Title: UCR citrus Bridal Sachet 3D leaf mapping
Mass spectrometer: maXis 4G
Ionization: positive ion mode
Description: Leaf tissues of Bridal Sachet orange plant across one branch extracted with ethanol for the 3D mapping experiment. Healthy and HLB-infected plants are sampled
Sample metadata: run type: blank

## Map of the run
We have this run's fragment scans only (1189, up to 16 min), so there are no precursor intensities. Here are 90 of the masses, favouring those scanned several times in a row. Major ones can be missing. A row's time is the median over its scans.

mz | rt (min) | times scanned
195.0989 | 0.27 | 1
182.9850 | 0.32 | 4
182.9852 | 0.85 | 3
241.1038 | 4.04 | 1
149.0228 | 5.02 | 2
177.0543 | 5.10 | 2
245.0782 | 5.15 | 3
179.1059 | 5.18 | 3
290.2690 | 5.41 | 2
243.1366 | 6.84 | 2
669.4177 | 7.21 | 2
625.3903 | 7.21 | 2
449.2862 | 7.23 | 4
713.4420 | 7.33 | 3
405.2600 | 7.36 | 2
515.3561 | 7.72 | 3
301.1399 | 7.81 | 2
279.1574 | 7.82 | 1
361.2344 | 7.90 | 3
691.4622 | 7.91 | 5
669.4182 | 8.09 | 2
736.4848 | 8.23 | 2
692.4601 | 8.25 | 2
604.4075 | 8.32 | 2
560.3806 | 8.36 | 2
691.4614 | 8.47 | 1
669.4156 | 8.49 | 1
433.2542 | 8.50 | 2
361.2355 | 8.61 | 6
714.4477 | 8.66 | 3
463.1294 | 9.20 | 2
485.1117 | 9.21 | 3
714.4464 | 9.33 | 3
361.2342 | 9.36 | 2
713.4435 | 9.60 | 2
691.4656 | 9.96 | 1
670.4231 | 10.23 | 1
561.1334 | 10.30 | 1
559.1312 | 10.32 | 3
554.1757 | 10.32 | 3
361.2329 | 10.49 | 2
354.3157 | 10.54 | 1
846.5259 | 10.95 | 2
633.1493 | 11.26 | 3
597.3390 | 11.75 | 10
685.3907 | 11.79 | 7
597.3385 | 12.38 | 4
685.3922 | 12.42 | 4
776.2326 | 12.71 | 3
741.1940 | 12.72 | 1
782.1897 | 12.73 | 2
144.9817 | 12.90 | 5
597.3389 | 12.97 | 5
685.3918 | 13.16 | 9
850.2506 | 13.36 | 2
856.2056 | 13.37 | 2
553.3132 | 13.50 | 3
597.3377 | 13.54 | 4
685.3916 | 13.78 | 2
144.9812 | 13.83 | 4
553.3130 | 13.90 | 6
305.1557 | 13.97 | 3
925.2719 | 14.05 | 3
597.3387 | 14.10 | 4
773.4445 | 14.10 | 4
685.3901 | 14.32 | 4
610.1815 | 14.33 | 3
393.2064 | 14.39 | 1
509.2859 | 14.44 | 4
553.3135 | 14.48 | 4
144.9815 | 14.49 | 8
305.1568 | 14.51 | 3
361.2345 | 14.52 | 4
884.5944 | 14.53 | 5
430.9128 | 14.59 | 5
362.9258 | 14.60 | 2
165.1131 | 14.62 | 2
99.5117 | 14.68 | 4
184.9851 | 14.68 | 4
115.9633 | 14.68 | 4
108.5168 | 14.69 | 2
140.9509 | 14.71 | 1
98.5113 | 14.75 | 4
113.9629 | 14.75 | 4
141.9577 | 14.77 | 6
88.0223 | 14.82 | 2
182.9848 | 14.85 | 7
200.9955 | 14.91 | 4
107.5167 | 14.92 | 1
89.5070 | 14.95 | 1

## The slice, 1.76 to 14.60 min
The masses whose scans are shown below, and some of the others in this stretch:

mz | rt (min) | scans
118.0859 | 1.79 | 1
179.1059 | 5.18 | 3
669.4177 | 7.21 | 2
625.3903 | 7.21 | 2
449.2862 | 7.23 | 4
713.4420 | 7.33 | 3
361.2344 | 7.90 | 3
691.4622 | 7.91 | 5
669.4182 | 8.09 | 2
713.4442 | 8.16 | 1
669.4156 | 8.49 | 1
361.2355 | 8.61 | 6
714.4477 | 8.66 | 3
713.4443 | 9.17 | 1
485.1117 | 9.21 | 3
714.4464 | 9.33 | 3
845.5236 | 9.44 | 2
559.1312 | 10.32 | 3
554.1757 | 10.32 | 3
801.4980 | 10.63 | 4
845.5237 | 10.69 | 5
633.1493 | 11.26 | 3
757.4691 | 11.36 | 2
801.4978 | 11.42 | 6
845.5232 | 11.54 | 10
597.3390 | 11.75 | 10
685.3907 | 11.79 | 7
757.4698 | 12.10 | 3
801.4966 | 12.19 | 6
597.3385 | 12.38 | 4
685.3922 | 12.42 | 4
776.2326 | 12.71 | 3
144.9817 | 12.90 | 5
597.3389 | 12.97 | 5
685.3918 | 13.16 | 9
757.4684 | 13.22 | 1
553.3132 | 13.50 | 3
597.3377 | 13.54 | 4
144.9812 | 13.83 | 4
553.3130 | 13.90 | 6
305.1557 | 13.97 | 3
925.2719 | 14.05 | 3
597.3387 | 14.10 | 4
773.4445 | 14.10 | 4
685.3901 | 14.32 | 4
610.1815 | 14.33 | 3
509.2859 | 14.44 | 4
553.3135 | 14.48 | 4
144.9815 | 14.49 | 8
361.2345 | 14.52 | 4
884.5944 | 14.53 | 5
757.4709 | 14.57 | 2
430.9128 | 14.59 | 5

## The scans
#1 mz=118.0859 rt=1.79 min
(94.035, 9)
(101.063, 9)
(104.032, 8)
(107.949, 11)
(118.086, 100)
Best ion formula, uncertain: C5H12NO2+.

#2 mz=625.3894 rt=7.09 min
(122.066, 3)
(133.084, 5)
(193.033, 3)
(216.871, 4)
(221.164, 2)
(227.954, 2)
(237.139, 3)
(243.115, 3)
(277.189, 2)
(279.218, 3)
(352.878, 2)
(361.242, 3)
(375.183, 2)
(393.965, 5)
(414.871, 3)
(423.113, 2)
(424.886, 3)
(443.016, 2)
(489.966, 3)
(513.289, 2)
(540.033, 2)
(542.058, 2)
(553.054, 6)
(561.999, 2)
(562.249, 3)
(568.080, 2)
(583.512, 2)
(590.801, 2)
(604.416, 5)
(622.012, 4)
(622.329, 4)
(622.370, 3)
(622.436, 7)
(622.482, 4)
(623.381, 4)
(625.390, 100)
Best ion formula, uncertain: C32H58NaO10+. This ion alone may not settle the call.

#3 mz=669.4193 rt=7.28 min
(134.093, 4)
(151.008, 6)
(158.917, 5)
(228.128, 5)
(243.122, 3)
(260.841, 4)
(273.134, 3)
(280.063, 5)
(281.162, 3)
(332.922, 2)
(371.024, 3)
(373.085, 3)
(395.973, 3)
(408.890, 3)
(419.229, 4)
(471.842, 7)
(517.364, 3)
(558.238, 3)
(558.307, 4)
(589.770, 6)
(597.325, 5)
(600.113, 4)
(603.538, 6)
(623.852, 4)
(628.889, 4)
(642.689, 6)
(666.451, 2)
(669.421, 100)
Ion formula C34H62NaO11+; adduct and structure open. This ion alone may not settle the call.

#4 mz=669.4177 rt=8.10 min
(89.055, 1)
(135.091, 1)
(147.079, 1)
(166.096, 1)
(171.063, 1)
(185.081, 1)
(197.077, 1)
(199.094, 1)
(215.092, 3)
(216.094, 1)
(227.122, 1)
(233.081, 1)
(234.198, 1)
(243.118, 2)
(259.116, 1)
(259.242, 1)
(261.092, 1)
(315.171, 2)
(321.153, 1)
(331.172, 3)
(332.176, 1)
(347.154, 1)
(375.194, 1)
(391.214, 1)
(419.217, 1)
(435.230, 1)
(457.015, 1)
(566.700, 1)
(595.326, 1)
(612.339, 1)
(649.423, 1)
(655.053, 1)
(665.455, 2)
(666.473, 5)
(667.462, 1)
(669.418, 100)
Best ion formula, uncertain: C34H62NaO11+.
Annotated peaks:
  185.081: C9H13O4+
  197.077: C8H14NaO4+
  215.092: C10H15O5+
  233.081: C13H13O4+
  243.118: C10H20NaO5+
  259.242: C19H31+
  347.154: C12H27O11+
  375.194: C16H32NaO8+
  435.230: C22H36NaO7+
  669.418: C34H62NaO11+ precursor
Structure candidates for C34H62O11 [M+Na]+, most likely first:
  Oxtoxynol-10, CC(C)(C)CC(C)(C)c1ccc(OCCOCCOCCOCCOCCOCCOCCOCCOCCOCCO)cc1, p=0.38
  CC(C)(C)c1ccc(OCCOCCOCCOCCOCCOCCOCCOCCOCCOCCO)c(C(C)(C)C)c1, p=0.08
  not listed, p=0.54

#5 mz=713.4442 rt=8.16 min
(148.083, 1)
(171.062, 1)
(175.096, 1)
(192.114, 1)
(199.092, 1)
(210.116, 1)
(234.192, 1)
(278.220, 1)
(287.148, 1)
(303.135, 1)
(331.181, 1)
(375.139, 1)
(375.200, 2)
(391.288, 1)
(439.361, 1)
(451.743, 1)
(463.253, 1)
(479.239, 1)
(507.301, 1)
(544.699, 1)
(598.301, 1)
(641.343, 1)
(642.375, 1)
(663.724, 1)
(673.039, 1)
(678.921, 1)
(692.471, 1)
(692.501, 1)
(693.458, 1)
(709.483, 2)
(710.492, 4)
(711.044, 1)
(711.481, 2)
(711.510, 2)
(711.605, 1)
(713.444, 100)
Ion formula C36H66NaO12+; adduct and structure open. This ion alone may not settle the call.

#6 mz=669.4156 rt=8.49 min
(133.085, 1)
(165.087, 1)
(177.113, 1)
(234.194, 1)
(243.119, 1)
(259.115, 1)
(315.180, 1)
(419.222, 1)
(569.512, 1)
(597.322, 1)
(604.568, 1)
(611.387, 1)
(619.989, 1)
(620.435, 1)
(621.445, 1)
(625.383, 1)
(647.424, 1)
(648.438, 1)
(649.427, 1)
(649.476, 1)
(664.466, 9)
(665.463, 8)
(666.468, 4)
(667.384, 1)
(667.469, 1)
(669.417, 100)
Best ion formula, uncertain: C34H62NaO11+. This ion alone may not settle the call.

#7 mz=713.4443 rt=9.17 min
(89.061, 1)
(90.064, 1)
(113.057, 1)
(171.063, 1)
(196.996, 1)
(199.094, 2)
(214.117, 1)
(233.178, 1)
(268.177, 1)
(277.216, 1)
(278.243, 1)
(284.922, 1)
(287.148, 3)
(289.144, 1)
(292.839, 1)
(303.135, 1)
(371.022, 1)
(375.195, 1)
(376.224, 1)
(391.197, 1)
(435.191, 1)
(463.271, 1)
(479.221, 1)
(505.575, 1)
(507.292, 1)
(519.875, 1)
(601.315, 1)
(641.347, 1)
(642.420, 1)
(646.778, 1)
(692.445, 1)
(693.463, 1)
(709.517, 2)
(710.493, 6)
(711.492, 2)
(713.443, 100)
Ion formula C36H66NaO12+; adduct and structure open. This ion alone may not settle the call.

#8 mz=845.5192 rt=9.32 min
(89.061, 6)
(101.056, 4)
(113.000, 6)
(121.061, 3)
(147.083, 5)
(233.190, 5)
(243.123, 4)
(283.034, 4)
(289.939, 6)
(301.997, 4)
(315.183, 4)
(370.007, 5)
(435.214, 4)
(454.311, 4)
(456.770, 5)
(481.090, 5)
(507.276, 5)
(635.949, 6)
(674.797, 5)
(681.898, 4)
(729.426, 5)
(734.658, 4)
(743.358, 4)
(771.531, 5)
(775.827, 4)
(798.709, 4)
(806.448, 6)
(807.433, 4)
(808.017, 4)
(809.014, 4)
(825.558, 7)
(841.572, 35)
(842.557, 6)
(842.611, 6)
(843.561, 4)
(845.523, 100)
Best ion formula, uncertain: C42H78NaO15+. This ion alone may not settle the call.

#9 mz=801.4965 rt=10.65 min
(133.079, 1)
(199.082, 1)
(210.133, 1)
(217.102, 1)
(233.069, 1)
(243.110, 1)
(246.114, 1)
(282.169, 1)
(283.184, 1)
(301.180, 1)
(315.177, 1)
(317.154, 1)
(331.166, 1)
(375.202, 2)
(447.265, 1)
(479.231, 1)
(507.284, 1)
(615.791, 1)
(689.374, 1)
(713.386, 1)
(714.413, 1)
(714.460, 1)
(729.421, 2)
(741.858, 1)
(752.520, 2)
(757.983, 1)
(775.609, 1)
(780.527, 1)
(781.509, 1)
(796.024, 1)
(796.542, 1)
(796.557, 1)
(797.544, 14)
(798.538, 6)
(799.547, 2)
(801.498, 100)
Ion formula C40H74NaO14+; adduct and structure open. This ion alone may not settle the call.

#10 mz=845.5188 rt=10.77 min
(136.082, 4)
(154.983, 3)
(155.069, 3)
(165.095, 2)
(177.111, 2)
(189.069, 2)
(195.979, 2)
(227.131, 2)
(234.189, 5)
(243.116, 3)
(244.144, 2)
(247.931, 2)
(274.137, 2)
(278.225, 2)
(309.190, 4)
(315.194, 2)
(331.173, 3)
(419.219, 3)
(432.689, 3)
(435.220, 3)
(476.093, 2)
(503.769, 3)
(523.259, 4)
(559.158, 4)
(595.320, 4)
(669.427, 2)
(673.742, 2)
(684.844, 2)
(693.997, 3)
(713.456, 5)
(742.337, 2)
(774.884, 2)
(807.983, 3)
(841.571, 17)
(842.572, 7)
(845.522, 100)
Ion formula C42H78NaO15+; adduct and structure open. This ion alone may not settle the call.

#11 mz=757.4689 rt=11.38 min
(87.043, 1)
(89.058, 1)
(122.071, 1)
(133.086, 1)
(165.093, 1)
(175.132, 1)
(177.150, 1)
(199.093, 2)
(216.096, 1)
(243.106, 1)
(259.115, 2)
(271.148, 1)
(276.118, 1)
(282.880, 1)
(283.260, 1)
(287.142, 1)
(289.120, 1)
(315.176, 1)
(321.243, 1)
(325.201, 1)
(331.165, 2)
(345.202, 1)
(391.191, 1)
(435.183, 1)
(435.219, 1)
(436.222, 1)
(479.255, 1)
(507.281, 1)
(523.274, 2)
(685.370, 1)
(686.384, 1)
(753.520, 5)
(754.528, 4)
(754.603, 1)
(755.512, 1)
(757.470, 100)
Best ion formula, uncertain: C38H70NaO13+. This ion alone may not settle the call.
Annotated peaks:
  87.043: C4H7O2+
  89.058: C4H9O2+
  133.086: C6H13O3+
  175.132: C9H19O3+
  199.093: C8H16NaO4+
  243.106: C8H19O8+
  271.148: C21H19+
  283.260: C18H35O2+
  321.243: C20H33O3+
  325.201: C18H29O5+
  507.281: C24H43O11+
  685.370: C33H58NaO13+ (loss of C5H12)
  757.470: C38H70NaO13+ precursor

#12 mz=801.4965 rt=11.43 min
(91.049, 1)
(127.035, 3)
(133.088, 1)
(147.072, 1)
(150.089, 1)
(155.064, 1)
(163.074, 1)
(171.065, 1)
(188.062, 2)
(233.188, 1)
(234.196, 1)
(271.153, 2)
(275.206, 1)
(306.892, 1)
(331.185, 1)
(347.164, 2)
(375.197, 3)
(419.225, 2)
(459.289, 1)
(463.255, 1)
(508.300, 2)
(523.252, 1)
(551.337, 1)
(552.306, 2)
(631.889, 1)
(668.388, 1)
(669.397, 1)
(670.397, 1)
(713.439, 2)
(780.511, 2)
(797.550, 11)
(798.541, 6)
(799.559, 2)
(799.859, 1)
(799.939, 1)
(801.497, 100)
Ion formula C40H74NaO14+; adduct and structure open. This ion alone may not settle the call.

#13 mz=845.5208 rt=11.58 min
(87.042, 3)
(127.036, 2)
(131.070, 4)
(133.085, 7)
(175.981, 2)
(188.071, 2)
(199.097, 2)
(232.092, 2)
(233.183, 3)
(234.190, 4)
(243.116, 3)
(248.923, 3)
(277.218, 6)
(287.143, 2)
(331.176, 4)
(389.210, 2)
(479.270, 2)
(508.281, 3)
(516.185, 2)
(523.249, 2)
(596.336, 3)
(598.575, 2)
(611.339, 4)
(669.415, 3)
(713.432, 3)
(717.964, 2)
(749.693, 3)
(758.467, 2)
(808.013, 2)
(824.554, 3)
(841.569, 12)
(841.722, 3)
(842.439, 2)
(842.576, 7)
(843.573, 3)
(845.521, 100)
Ion formula C42H78NaO15+; adduct and structure open. This ion alone may not settle the call.

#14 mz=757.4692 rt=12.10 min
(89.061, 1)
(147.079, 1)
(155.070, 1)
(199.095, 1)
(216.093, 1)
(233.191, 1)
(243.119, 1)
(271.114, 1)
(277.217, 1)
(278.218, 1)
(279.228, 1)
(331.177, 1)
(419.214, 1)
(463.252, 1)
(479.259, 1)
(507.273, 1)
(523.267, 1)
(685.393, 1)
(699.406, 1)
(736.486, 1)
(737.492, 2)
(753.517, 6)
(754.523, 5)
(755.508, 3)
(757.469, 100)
Best ion formula, uncertain: C38H70NaO13+. This ion alone may not settle the call.

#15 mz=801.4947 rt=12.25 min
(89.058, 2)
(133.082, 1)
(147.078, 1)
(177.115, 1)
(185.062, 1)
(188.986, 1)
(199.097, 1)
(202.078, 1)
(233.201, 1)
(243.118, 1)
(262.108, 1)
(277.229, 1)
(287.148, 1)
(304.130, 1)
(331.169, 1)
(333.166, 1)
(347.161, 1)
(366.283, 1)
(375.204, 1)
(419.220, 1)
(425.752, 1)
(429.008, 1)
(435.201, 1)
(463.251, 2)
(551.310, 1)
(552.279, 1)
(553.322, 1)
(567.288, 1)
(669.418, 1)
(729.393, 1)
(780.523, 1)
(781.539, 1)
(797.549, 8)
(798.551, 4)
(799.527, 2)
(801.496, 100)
Ion formula C40H74NaO14+; adduct and structure open. This ion alone may not settle the call.

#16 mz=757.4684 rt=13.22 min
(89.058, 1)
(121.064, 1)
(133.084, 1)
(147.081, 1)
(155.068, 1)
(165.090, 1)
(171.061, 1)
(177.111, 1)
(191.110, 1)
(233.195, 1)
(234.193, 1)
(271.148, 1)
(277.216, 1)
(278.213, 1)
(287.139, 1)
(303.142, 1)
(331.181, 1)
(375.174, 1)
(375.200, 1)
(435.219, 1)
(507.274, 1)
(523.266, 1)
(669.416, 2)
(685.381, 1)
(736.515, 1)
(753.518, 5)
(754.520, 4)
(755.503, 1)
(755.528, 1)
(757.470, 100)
Best ion formula, uncertain: C38H70NaO13+. This ion alone may not settle the call.
Annotated peaks:
  89.058: C4H9O2+
  121.064: C8H9O+
  133.084: C6H13O3+
  147.081: C10H11O+
  171.061: C6H12NaO4+
  177.111: C8H17O4+
  277.216: C18H29O2+
  523.266: C22H44NaO12+
  685.381: C33H58NaO13+ (loss of C5H12)
  757.470: C38H70NaO13+ precursor

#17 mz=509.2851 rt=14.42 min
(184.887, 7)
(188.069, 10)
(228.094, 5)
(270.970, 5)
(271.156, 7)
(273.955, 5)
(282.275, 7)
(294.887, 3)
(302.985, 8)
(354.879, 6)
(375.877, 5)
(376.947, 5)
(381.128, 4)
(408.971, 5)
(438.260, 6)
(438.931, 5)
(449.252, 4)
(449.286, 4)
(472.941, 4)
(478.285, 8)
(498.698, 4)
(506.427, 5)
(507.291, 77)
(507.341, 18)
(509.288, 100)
Best ion formula, uncertain: C26H46KO7+. This ion alone may not settle the call.

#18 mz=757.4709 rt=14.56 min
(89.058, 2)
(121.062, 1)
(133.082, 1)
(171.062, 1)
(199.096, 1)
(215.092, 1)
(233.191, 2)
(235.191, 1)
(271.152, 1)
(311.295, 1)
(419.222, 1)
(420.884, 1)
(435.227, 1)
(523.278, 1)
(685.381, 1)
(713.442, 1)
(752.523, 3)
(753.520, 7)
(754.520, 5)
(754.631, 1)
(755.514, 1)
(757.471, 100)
Best ion formula, uncertain: C38H70NaO13+. This ion alone may not settle the call.

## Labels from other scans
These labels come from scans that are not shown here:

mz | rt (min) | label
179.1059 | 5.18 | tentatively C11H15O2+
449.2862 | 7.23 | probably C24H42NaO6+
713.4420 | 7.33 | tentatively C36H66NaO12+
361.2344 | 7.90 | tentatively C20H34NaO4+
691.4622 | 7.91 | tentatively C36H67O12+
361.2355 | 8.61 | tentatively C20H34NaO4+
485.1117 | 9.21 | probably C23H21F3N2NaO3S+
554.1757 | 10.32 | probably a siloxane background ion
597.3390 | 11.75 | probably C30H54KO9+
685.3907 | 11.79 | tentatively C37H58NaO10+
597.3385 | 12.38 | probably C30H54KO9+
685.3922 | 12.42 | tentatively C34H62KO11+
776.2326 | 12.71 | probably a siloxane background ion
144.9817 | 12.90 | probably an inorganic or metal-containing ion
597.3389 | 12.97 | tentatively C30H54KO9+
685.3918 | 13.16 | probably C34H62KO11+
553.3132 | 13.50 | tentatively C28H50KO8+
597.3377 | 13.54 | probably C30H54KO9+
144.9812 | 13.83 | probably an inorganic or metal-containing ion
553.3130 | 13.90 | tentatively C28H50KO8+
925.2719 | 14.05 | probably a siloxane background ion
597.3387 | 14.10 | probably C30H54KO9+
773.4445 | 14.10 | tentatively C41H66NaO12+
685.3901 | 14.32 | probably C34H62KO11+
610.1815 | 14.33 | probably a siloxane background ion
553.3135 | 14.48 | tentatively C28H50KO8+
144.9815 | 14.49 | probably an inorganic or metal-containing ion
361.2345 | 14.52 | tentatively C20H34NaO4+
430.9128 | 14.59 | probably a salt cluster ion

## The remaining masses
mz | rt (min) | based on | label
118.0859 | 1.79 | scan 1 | tentatively C5H12NO2+
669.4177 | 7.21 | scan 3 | probably C34H62NaO11+
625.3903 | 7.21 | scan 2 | tentatively C32H58NaO10+
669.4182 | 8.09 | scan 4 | tentatively C34H62NaO11+
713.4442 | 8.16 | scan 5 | probably C36H66NaO12+
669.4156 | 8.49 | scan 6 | tentatively C34H62NaO11+
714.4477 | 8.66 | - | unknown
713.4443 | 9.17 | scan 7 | probably C36H66NaO12+
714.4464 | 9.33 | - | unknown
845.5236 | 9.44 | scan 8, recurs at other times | tentatively C42H78NaO15+ (perhaps background, or a peak's tail)
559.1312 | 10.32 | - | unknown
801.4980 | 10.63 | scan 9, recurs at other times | probably C40H74NaO14+ (perhaps background, or a peak's tail)
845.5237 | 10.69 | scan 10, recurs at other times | probably C42H78NaO15+ (perhaps background, or a peak's tail)
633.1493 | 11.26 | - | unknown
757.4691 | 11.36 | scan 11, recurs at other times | tentatively C38H70NaO13+ (perhaps background, or a peak's tail)
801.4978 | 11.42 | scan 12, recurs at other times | probably C40H74NaO14+ (perhaps background, or a peak's tail)
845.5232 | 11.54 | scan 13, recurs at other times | probably C42H78NaO15+ (perhaps background, or a peak's tail)
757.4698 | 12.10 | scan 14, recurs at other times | tentatively C38H70NaO13+ (perhaps background, or a peak's tail)
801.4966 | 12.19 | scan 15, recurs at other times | probably C40H74NaO14+ (perhaps background, or a peak's tail)
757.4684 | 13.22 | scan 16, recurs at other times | tentatively C38H70NaO13+ (perhaps background, or a peak's tail)
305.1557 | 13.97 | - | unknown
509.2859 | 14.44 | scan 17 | tentatively C26H46KO7+
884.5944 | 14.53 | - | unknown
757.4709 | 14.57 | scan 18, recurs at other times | tentatively C38H70NaO13+ (perhaps background, or a peak's tail)